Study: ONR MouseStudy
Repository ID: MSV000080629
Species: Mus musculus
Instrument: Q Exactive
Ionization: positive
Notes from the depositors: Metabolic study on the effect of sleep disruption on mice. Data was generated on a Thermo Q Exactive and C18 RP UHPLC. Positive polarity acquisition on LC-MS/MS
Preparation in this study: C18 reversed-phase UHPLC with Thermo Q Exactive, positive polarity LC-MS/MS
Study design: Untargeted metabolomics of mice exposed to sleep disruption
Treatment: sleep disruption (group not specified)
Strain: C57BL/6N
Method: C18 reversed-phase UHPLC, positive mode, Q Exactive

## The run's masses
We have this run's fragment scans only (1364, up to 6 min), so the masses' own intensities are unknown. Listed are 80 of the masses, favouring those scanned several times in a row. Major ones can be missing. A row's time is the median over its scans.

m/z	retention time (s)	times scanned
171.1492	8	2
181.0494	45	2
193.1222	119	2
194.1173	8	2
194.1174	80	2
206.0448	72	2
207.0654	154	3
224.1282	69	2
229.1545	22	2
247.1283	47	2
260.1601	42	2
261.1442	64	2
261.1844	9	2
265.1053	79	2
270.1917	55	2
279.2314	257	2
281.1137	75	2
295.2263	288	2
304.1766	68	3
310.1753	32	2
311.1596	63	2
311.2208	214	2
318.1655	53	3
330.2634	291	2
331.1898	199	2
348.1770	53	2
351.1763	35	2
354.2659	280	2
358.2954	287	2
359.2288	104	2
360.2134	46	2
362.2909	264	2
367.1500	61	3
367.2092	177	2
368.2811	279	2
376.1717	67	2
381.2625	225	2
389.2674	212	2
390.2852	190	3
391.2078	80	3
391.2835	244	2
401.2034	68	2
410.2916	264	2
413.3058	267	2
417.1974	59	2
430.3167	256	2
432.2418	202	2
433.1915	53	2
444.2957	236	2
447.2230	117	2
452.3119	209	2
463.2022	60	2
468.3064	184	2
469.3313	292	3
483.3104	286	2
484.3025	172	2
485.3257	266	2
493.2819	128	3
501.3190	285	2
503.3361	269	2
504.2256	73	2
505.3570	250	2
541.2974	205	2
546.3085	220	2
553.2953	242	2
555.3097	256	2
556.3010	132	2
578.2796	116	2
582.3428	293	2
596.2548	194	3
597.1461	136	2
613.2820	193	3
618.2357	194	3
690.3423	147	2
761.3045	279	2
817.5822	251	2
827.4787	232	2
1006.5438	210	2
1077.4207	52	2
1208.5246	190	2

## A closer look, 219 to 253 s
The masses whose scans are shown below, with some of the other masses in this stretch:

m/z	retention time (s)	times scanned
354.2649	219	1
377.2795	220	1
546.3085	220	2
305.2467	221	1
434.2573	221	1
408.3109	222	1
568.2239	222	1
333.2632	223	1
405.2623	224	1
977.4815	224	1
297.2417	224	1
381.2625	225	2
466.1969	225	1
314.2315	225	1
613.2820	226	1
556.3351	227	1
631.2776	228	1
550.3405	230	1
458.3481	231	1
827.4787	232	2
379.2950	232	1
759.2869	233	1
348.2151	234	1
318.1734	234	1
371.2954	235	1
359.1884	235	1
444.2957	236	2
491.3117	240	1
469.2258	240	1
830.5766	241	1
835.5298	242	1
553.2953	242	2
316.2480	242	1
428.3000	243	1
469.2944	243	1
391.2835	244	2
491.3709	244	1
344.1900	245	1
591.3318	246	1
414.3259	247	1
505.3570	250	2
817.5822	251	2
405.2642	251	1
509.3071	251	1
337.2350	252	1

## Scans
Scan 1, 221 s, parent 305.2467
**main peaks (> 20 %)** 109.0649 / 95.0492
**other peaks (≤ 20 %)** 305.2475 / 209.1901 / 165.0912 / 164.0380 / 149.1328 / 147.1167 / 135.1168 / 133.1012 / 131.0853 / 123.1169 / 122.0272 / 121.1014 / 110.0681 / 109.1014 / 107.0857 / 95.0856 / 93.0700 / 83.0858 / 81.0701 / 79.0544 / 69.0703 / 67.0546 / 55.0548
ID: Tentative composition C20H33O2+. Estimated probability 0.85.
Peak formulas, by exact mass:
- 305.2475 precursor
- 209.1901 C14H25O+ loss of C6H8O
- 109.1014 C8H13+
- 109.0649 C7H9O+
- 95.0856 C7H11+
- 95.0492 C6H7O+
- 93.0700 C7H9+
- 81.0701 C6H9+
- 69.0703 C5H9+

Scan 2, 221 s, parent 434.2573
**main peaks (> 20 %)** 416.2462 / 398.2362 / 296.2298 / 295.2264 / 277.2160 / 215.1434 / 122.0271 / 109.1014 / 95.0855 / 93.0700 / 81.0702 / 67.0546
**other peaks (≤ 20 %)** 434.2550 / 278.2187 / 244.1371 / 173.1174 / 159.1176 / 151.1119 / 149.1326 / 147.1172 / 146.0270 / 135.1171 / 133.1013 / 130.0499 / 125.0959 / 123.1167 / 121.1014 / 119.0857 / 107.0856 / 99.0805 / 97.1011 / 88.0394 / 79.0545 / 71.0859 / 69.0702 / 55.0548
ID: Ion C21H40NO6S+, likely [M+H]+ of C21H39NO6S; structure open. Estimated probability 0.77.
Peak formulas, by exact mass:
- 434.2550 precursor
- 416.2462 C21H38NO5S+ loss of H2O
- 398.2362 C21H36NO4S+ loss of 2 H2O
- 295.2264 C18H31O3+
- 277.2160 C18H29O2+
- 244.1371 C12H22NO2S+
- 215.1434 C15H19O+
- 173.1174 C9H17O3+
- 159.1176 C12H15+
- 151.1119 C10H15O+
- 149.1326 C11H17+
- 147.1172 C11H15+
- 146.0270 C5H8NO2S+
- 135.1171 C10H15+
- 133.1013 C10H13+
- 130.0499 C5H8NO3+
- 125.0959 C8H13O+
- 123.1167 C9H15+
- 122.0271 C3H8NO2S+
- 121.1014 C9H13+
- 119.0857 C9H11+
- 109.1014 C8H13+
- 107.0856 C8H11+
- 99.0805 C6H11O+
- 97.1011 C7H13+
- 95.0855 C7H11+
- 93.0700 C7H9+
- 88.0394 C3H6NO2+
- 81.0702 C6H9+
- 79.0545 C6H7+
- 71.0859 C5H11+
- 69.0702 C5H9+
- 67.0546 C5H7+
- 55.0548 C4H7+

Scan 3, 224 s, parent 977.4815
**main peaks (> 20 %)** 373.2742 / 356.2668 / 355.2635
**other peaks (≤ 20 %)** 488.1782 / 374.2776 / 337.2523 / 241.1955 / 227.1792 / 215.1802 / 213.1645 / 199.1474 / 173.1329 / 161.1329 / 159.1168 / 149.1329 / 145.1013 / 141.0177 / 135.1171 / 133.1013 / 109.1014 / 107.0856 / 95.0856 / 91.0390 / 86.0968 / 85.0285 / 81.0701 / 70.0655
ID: Low-mass fragments fit 159.1168 C12H15+, 107.0856 C8H11+, 86.0968 C5H12N+. No confident formula. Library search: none.

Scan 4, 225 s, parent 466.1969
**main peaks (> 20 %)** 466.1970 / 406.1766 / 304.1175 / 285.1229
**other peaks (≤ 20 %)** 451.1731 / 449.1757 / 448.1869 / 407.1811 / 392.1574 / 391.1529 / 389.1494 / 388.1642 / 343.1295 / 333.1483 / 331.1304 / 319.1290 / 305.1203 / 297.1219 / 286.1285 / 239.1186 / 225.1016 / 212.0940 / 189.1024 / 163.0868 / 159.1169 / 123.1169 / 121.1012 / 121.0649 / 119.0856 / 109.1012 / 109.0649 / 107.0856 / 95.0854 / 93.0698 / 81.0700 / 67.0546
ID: Tentative composition C25H28N3O6+. Estimated probability 0.80.
Peak formulas, by exact mass:
- 466.1970 precursor
- 451.1731 C24H25N3O6+•
- 448.1869 C25H26N3O5+ loss of H2O
- 406.1766 C23H24N3O4+ loss of C2H4O2
- 389.1494 C23H21N2O4+ loss of C2H7NO2
- 388.1642 C23H22N3O3+ loss of C2H6O3
- 343.1295 C18H19N2O5+
- 333.1483 C22H21O3+
- 331.1304 C17H19N2O5+
- 319.1290 C16H19N2O5+
- 304.1175 C16H18NO5+
- 297.1219 C17H17N2O3+
- 285.1229 C16H17N2O3+
- 239.1186 C15H15N2O+
- 225.1016 C14H13N2O+
- 212.0940 C13H12N2O+•
- 189.1024 C11H13N2O+
- 163.0868 C9H11N2O+
- 159.1169 C12H15+
- 123.1169 C9H15+
- 121.1012 C9H13+
- 121.0649 C8H9O+
- 119.0856 C9H11+
- 109.1012 C8H13+
- 109.0649 C7H9O+
- 107.0856 C8H11+
- 95.0854 C7H11+
- 93.0698 C7H9+
- 81.0700 C6H9+
- 67.0546 C5H7+

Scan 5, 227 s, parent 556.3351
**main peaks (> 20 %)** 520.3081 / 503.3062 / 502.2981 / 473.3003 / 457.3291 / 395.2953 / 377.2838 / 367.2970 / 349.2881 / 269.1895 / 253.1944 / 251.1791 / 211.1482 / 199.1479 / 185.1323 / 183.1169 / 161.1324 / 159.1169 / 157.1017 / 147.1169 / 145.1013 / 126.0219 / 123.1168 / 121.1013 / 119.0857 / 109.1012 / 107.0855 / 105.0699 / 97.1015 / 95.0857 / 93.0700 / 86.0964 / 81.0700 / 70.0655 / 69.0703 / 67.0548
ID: Low-mass fragments fit 161.1324 C12H17+, 159.1169 C12H15+, 157.1017 C12H13+, 147.1169 C11H15+, 145.1013 C11H13+, 123.1168 C9H15+, 121.1013 C9H13+, 119.0857 C9H11+, 109.1012 C8H13+, 107.0855 C8H11+, 105.0699 C8H9+, 97.1015 C7H13+, 95.0857 C7H11+, 93.0700 C7H9+, 86.0964 C5H12N+, 81.0700 C6H9+, 70.0655 C4H8N+, 69.0703 C5H9+, 67.0548 C5H7+. Commonly read as 86.0964 (leucine or isoleucine immonium), 70.0655 (proline immonium), though other structures fit. No confident formula. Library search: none.

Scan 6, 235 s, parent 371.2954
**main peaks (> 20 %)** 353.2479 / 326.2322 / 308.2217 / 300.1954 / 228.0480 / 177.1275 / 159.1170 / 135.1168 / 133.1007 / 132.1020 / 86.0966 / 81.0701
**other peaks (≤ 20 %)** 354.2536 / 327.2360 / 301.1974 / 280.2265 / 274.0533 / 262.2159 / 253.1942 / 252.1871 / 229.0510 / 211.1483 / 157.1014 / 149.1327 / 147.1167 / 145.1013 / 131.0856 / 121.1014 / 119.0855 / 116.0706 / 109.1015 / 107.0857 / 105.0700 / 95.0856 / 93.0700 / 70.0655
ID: Low-mass fragments fit 159.1170 C12H15+, 157.1014 C12H13+, 149.1327 C11H17+, 147.1167 C11H15+, 145.1013 C11H13+, 135.1168 C10H15+, 133.1007 C10H13+, 132.1020 C6H14NO2+, 131.0856 C10H11+, 121.1014 C9H13+, 119.0855 C9H11+, 116.0706 C5H10NO2+, 109.1015 C8H13+, 107.0857 C8H11+, 105.0700 C8H9+, 95.0856 C7H11+, 93.0700 C7H9+, 86.0966 C5H12N+, 81.0701 C6H9+, 70.0655 C4H8N+. Commonly read as 86.0966 (leucine or isoleucine immonium), though other structures fit. No confident formula. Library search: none.

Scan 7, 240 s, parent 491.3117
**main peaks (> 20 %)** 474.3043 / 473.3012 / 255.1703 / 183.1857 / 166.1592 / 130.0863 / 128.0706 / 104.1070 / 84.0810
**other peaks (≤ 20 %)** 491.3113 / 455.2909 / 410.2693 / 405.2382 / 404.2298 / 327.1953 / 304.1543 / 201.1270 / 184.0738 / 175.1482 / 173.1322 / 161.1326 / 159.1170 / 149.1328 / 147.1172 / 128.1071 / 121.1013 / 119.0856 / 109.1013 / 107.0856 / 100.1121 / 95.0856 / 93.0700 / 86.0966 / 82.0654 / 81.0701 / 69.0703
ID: Tentative composition C27H43N2O6+. Estimated probability 0.77.
Peak formulas, by exact mass:
- 491.3113 precursor
- 473.3012 C27H41N2O5+ loss of H2O
- 455.2909 C27H39N2O4+ loss of 2 H2O
- 410.2693 C26H36NO3+
- 405.2382 C22H33N2O5+ loss of C5H10O
- 327.1953 C21H27O3+
- 304.1543 C17H22NO4+
- 255.1703 C13H23N2O3+
- 201.1270 C14H17O+
- 183.1857 C11H23N2+
- 175.1482 C13H19+
- 173.1322 C13H17+
- 166.1592 C11H20N+
- 161.1326 C12H17+
- 159.1170 C12H15+
- 149.1328 C11H17+
- 147.1172 C11H15+
- 130.0863 C6H12NO2+
- 128.1071 C7H14NO+
- 128.0706 C6H10NO2+
- 121.1013 C9H13+
- 119.0856 C9H11+
- 109.1013 C8H13+
- 107.0856 C8H11+
- 104.1070 C5H14NO+
- 100.1121 C6H14N+
- 95.0856 C7H11+
- 93.0700 C7H9+
- 86.0966 C5H12N+
- 84.0810 C5H10N+
- 82.0654 C5H8N+
- 81.0701 C6H9+
- 69.0703 C5H9+

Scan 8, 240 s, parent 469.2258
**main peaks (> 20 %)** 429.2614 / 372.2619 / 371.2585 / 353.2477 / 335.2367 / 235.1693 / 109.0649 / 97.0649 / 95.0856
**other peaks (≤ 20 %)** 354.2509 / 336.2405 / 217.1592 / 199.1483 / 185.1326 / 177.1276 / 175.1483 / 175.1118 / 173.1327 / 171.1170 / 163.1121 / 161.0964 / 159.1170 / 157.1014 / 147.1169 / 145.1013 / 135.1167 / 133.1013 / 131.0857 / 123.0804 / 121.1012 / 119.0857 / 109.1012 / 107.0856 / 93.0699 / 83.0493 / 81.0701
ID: Ion C24H37O7S+, likely [M+H]+ of C24H36O7S; structure open. Estimated probability 0.88.
Peak formulas, by exact mass:
- 371.2585 C24H35O3+ loss of H2O4S
- 235.1693 C15H23O2+
- 217.1592 C15H21O+
- 199.1483 C15H19+
- 185.1326 C14H17+
- 177.1276 C12H17O+
- 175.1483 C13H19+
- 175.1118 C12H15O+
- 173.1327 C13H17+
- 171.1170 C13H15+
- 163.1121 C11H15O+
- 161.0964 C11H13O+
- 159.1170 C12H15+
- 157.1014 C12H13+
- 147.1169 C11H15+
- 145.1013 C11H13+
- 135.1167 C10H15+
- 133.1013 C10H13+
- 131.0857 C10H11+
- 123.0804 C8H11O+
- 121.1012 C9H13+
- 119.0857 C9H11+
- 109.1012 C8H13+
- 109.0649 C7H9O+
- 107.0856 C8H11+
- 97.0649 C6H9O+
- 95.0856 C7H11+
- 93.0699 C7H9+
- 83.0493 C5H7O+
- 81.0701 C6H9+

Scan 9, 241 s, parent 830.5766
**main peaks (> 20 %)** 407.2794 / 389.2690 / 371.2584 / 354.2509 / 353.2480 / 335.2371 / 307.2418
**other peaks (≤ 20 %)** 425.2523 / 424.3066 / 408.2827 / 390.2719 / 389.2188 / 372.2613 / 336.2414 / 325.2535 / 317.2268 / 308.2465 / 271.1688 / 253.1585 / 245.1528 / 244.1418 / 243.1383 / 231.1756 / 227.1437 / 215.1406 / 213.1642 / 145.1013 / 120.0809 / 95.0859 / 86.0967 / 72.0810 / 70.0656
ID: [2M+NH4]+ of C24H38O5; probably 7-Ketodeoxycholic acid, CC(CCC(=O)O)C1CCC2C3C(=O)CC4CC(O)CCC4(C)C3CC(O)C12C or a near isomer. Estimated probability 0.81. Class: Steroids and steroid derivatives. Another ion of the same compound would help confirm this.
Peak formulas, by exact mass:
- 425.2523 C23H37O7+
- 424.3066 C24H42NO5+
- 407.2794 C24H39O5+
- 389.2690 C24H37O4+
- 371.2584 C24H35O3+
- 353.2480 C24H33O2+
- 335.2371 C24H31O+
- 317.2268 C24H29+
- 307.2418 C23H31+
- 271.1688 C18H23O2+
- 253.1585 C18H21O+
- 245.1528 C16H21O2+
- 243.1383 C16H19O2+
- 227.1437 C16H19O+
- 213.1642 C16H21+
- 145.1013 C11H13+
- 86.0967 C5H12N+
- 70.0656 C4H8N+

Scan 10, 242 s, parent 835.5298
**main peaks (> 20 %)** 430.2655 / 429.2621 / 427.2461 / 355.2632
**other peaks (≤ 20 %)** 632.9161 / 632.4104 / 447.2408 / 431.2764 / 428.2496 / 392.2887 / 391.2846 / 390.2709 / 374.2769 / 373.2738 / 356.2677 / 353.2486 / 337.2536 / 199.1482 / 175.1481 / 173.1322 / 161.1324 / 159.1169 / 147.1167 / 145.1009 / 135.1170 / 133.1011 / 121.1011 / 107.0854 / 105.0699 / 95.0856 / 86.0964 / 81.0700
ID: Appears at about the same time as scan 9, and together they fit one molecule, C24H38O5, as [2M+NH4]+ there and [2M+Na]+ here. So this ion is probably C48H76NaO10+.
Peak formulas, by exact mass:
- 431.2764 C24H40NaO5+
- 391.2846 C24H39O4+
- 373.2738 C24H37O3+
- 355.2632 C24H35O2+
- 337.2536 C24H33O+
- 159.1169 C12H15+
- 95.0856 C7H11+

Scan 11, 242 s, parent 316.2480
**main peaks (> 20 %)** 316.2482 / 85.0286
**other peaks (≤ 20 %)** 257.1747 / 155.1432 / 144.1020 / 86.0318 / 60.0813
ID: CAR 10:0, C17H33NO4, [M+H]+ (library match). Branching and the place of the chain on the backbone are not determined. Compound class: acylcarnitine.
Peak formulas, by exact mass:
- 316.2482 precursor
- 257.1747 C14H25O4+ loss of C3H9N
- 155.1432 C10H19O+
- 144.1020 C7H14NO2+
- 85.0286 C4H5O2+
- 60.0813 C3H10N+

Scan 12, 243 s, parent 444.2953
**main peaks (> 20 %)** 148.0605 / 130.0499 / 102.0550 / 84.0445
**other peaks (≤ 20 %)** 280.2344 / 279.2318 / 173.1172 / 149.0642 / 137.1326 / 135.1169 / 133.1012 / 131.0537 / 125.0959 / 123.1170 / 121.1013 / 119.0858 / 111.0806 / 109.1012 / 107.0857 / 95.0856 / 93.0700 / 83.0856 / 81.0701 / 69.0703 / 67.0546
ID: Tentatively 2-(17-carboxyheptadecanoylamino)pentanedioic acid, O=C(O)CCCCCCCCCCCCCCCCC(=O)NC(CCC(=O)O)C(=O)O or a related isomer (C23H41NO7, [M+H]+). Estimated probability 0.52. Class: Carboxylic acids and derivatives.
Peak formulas, by exact mass:
- 279.2318 C18H31O2+
- 148.0605 C5H10NO4+
- 130.0499 C5H8NO3+
- 109.1012 C8H13+
- 102.0550 C4H8NO2+
- 95.0856 C7H11+
- 84.0445 C4H6NO+
- 81.0701 C6H9+
- 69.0703 C5H9+
- 67.0546 C5H7+
Ranked candidates for C23H41NO7 [M+H]+:
- 2-(17-carboxyheptadecanoylamino)pentanedioic acid, O=C(O)CCCCCCCCCCCCCCCCC(=O)NC(CCC(=O)O)C(=O)O (0.17)
- O=C(O)CCC(NC(=O)CCCCCCCC1OC1CCCCCCCCO)C(=O)O (in silico) (0.05)
- CCCCCCC(O)CC1OC1CCCCCCCC(=O)NC(CCC(=O)O)C(=O)O (in silico) (0.04)
- something else (0.74)

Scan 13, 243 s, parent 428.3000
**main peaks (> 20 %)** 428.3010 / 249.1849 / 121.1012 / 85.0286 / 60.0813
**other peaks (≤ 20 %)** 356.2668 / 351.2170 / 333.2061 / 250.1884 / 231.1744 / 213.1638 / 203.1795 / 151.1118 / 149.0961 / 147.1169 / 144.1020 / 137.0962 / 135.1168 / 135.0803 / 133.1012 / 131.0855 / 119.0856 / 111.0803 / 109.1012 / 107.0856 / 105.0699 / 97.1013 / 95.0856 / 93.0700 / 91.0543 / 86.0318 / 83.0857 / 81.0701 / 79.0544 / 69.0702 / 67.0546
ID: Lipid: CAR 16:2;O2 (C23H41NO6, [M+H]+). Only the carbons, unsaturation and extra oxygens of the chain are known.
Peak formulas, by exact mass:
- 428.3010 precursor
- 351.2170 C20H31O5+
- 333.2061 C20H29O4+
- 249.1849 C16H25O2+
- 231.1744 C16H23O+
- 213.1638 C16H21+
- 203.1795 C15H23+
- 151.1118 C10H15O+
- 147.1169 C11H15+
- 144.1020 C7H14NO2+
- 137.0962 C9H13O+
- 135.1168 C10H15+
- 133.1012 C10H13+
- 131.0855 C10H11+
- 121.1012 C9H13+
- 119.0856 C9H11+
- 109.1012 C8H13+
- 107.0856 C8H11+
- 95.0856 C7H11+
- 93.0700 C7H9+
- 85.0286 C4H5O2+
- 83.0857 C6H11+
- 81.0701 C6H9+
- 67.0546 C5H7+
- 60.0813 C3H10N+

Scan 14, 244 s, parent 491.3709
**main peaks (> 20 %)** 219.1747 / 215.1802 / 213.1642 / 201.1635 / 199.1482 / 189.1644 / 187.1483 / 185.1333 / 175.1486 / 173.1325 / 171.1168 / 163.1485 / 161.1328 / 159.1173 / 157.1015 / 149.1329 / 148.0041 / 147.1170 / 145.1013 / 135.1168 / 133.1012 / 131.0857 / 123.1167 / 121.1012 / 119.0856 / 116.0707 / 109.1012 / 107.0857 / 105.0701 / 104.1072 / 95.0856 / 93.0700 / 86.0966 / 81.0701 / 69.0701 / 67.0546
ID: Low-mass fragments fit 173.1325 C13H17+, 171.1168 C13H15+, 163.1485 C12H19+, 161.1328 C12H17+, 159.1173 C12H15+, 157.1015 C12H13+, 149.1329 C11H17+, 147.1170 C11H15+, 145.1013 C11H13+, 135.1168 C10H15+, 133.1012 C10H13+, 131.0857 C10H11+, 123.1167 C9H15+, 121.1012 C9H13+, 119.0856 C9H11+, 116.0707 C5H10NO2+, 109.1012 C8H13+, 107.0857 C8H11+, 105.0701 C8H9+, 104.1072 C5H14NO+, 95.0856 C7H11+, 93.0700 C7H9+, 86.0966 C5H12N+, 81.0701 C6H9+, 69.0701 C5H9+, 67.0546 C5H7+. Commonly read as 104.1072 (choline), 86.0966 (leucine or isoleucine immonium), though other structures fit. No confident formula. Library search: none.

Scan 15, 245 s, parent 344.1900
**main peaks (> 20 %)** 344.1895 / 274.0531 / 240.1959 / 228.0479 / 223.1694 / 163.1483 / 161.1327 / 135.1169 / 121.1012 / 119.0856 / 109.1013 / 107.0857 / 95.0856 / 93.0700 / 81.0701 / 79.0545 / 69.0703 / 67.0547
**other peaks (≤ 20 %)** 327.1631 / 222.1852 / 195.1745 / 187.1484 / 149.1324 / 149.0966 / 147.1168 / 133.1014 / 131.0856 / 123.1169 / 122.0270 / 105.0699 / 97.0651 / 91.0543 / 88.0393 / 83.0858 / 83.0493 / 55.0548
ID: Tentative composition C17H30NO4S+. This scan alone may not settle the call. Estimated probability 0.79.
Peak formulas, by exact mass:
- 344.1895 precursor
- 327.1631 C17H27O4S+ loss of NH3
- 240.1959 C14H26NO2+
- 223.1694 C14H23O2+
- 222.1852 C14H24NO+
- 195.1745 C13H23O+
- 187.1484 C14H19+
- 163.1483 C12H19+
- 161.1327 C12H17+
- 149.1324 C11H17+
- 149.0966 C10H13O+
- 147.1168 C11H15+
- 135.1169 C10H15+
- 133.1014 C10H13+
- 131.0856 C10H11+
- 123.1169 C9H15+
- 122.0270 C3H8NO2S+
- 121.1012 C9H13+
- 119.0856 C9H11+
- 109.1013 C8H13+
- 107.0857 C8H11+
- 105.0699 C8H9+
- 97.0651 C6H9O+
- 95.0856 C7H11+
- 93.0700 C7H9+
- 91.0543 C7H7+
- 88.0393 C3H6NO2+
- 83.0858 C6H11+
- 83.0493 C5H7O+
- 81.0701 C6H9+
- 79.0545 C6H7+
- 69.0703 C5H9+
- 67.0547 C5H7+
- 55.0548 C4H7+

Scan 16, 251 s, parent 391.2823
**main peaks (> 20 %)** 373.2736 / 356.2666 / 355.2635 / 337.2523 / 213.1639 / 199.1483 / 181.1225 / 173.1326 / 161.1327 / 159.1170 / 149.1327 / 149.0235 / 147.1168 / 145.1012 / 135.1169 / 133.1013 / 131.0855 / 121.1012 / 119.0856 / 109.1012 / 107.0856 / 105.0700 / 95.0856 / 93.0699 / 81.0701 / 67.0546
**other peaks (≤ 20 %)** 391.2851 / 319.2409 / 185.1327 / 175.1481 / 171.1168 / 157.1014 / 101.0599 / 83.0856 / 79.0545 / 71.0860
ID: Tentative composition C24H39O4+. Estimated probability 0.71. Class: Steroids and steroid derivatives.
Peak formulas, by exact mass:
- 391.2851 precursor
- 373.2736 C24H37O3+ loss of H2O
- 355.2635 C24H35O2+ loss of 2 H2O
- 337.2523 C24H33O+ loss of 3 H2O
- 319.2409 C24H31+
- 213.1639 C16H21+
- 199.1483 C15H19+
- 185.1327 C14H17+
- 181.1225 C11H17O2+
- 175.1481 C13H19+
- 173.1326 C13H17+
- 171.1168 C13H15+
- 161.1327 C12H17+
- 159.1170 C12H15+
- 157.1014 C12H13+
- 149.1327 C11H17+
- 149.0235 C8H5O3+
- 147.1168 C11H15+
- 145.1012 C11H13+
- 135.1169 C10H15+
- 133.1013 C10H13+
- 131.0855 C10H11+
- 121.1012 C9H13+
- 119.0856 C9H11+
- 109.1012 C8H13+
- 107.0856 C8H11+
- 105.0700 C8H9+
- 101.0599 C5H9O2+
- 95.0856 C7H11+
- 93.0699 C7H9+
- 83.0856 C6H11+
- 81.0701 C6H9+
- 79.0545 C6H7+
- 71.0860 C5H11+
- 67.0546 C5H7+

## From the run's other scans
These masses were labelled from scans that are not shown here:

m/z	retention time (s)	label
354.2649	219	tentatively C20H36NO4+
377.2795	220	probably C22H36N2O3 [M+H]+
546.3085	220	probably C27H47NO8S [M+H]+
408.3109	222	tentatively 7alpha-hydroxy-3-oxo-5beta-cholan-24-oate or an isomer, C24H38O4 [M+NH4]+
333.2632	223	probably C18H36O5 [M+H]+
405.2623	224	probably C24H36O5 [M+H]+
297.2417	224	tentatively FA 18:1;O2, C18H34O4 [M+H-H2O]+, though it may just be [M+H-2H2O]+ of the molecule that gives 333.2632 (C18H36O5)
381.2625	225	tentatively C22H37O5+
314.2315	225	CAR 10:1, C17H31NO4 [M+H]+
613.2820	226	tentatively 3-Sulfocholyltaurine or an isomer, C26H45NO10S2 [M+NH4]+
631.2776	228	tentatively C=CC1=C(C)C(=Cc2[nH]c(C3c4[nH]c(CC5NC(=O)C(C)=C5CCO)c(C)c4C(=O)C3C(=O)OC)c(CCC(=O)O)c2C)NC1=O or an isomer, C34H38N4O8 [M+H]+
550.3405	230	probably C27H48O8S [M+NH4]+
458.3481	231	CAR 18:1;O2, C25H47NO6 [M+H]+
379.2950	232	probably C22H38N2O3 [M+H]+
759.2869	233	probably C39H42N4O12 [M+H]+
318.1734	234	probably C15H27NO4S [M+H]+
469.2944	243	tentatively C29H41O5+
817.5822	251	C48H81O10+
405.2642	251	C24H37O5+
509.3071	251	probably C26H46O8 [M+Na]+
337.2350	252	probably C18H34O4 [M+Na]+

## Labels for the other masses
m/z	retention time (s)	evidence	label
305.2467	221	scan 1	tentatively C20H33O2+
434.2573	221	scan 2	probably C21H39NO6S [M+H]+
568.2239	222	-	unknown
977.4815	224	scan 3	unknown
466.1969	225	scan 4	tentatively C25H28N3O6+
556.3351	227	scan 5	unknown
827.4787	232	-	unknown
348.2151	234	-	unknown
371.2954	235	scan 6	unknown
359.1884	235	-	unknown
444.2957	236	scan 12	tentatively 2-(17-carboxyheptadecanoylamino)pentanedioic acid or an isomer, C23H41NO7 [M+H]+
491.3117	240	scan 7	tentatively C27H43N2O6+
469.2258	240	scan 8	probably C24H36O7S [M+H]+
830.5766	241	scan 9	likely 7-Ketodeoxycholic acid or an isomer, C24H38O5 [2M+NH4]+
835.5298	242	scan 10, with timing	probably [2M+Na]+ of the molecule that gives 830.5766 (likely 7-Ketodeoxycholic acid or an isomer)
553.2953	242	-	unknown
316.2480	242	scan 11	putatively CAR 10:0, C17H33NO4 [M+H]+
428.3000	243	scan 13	CAR 16:2;O2, C23H41NO6 [M+H]+
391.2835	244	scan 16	tentatively C24H39O4+
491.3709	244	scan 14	unknown
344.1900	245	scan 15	tentatively C17H30NO4S+
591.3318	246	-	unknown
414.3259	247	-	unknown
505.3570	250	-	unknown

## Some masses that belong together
- At 241 s, 2 masses probably come from one molecule, likely 7-Ketodeoxycholic acid or an isomer (C24H38O5): 830.5766 [2M+NH4]+ and 835.5298 [2M+Na]+.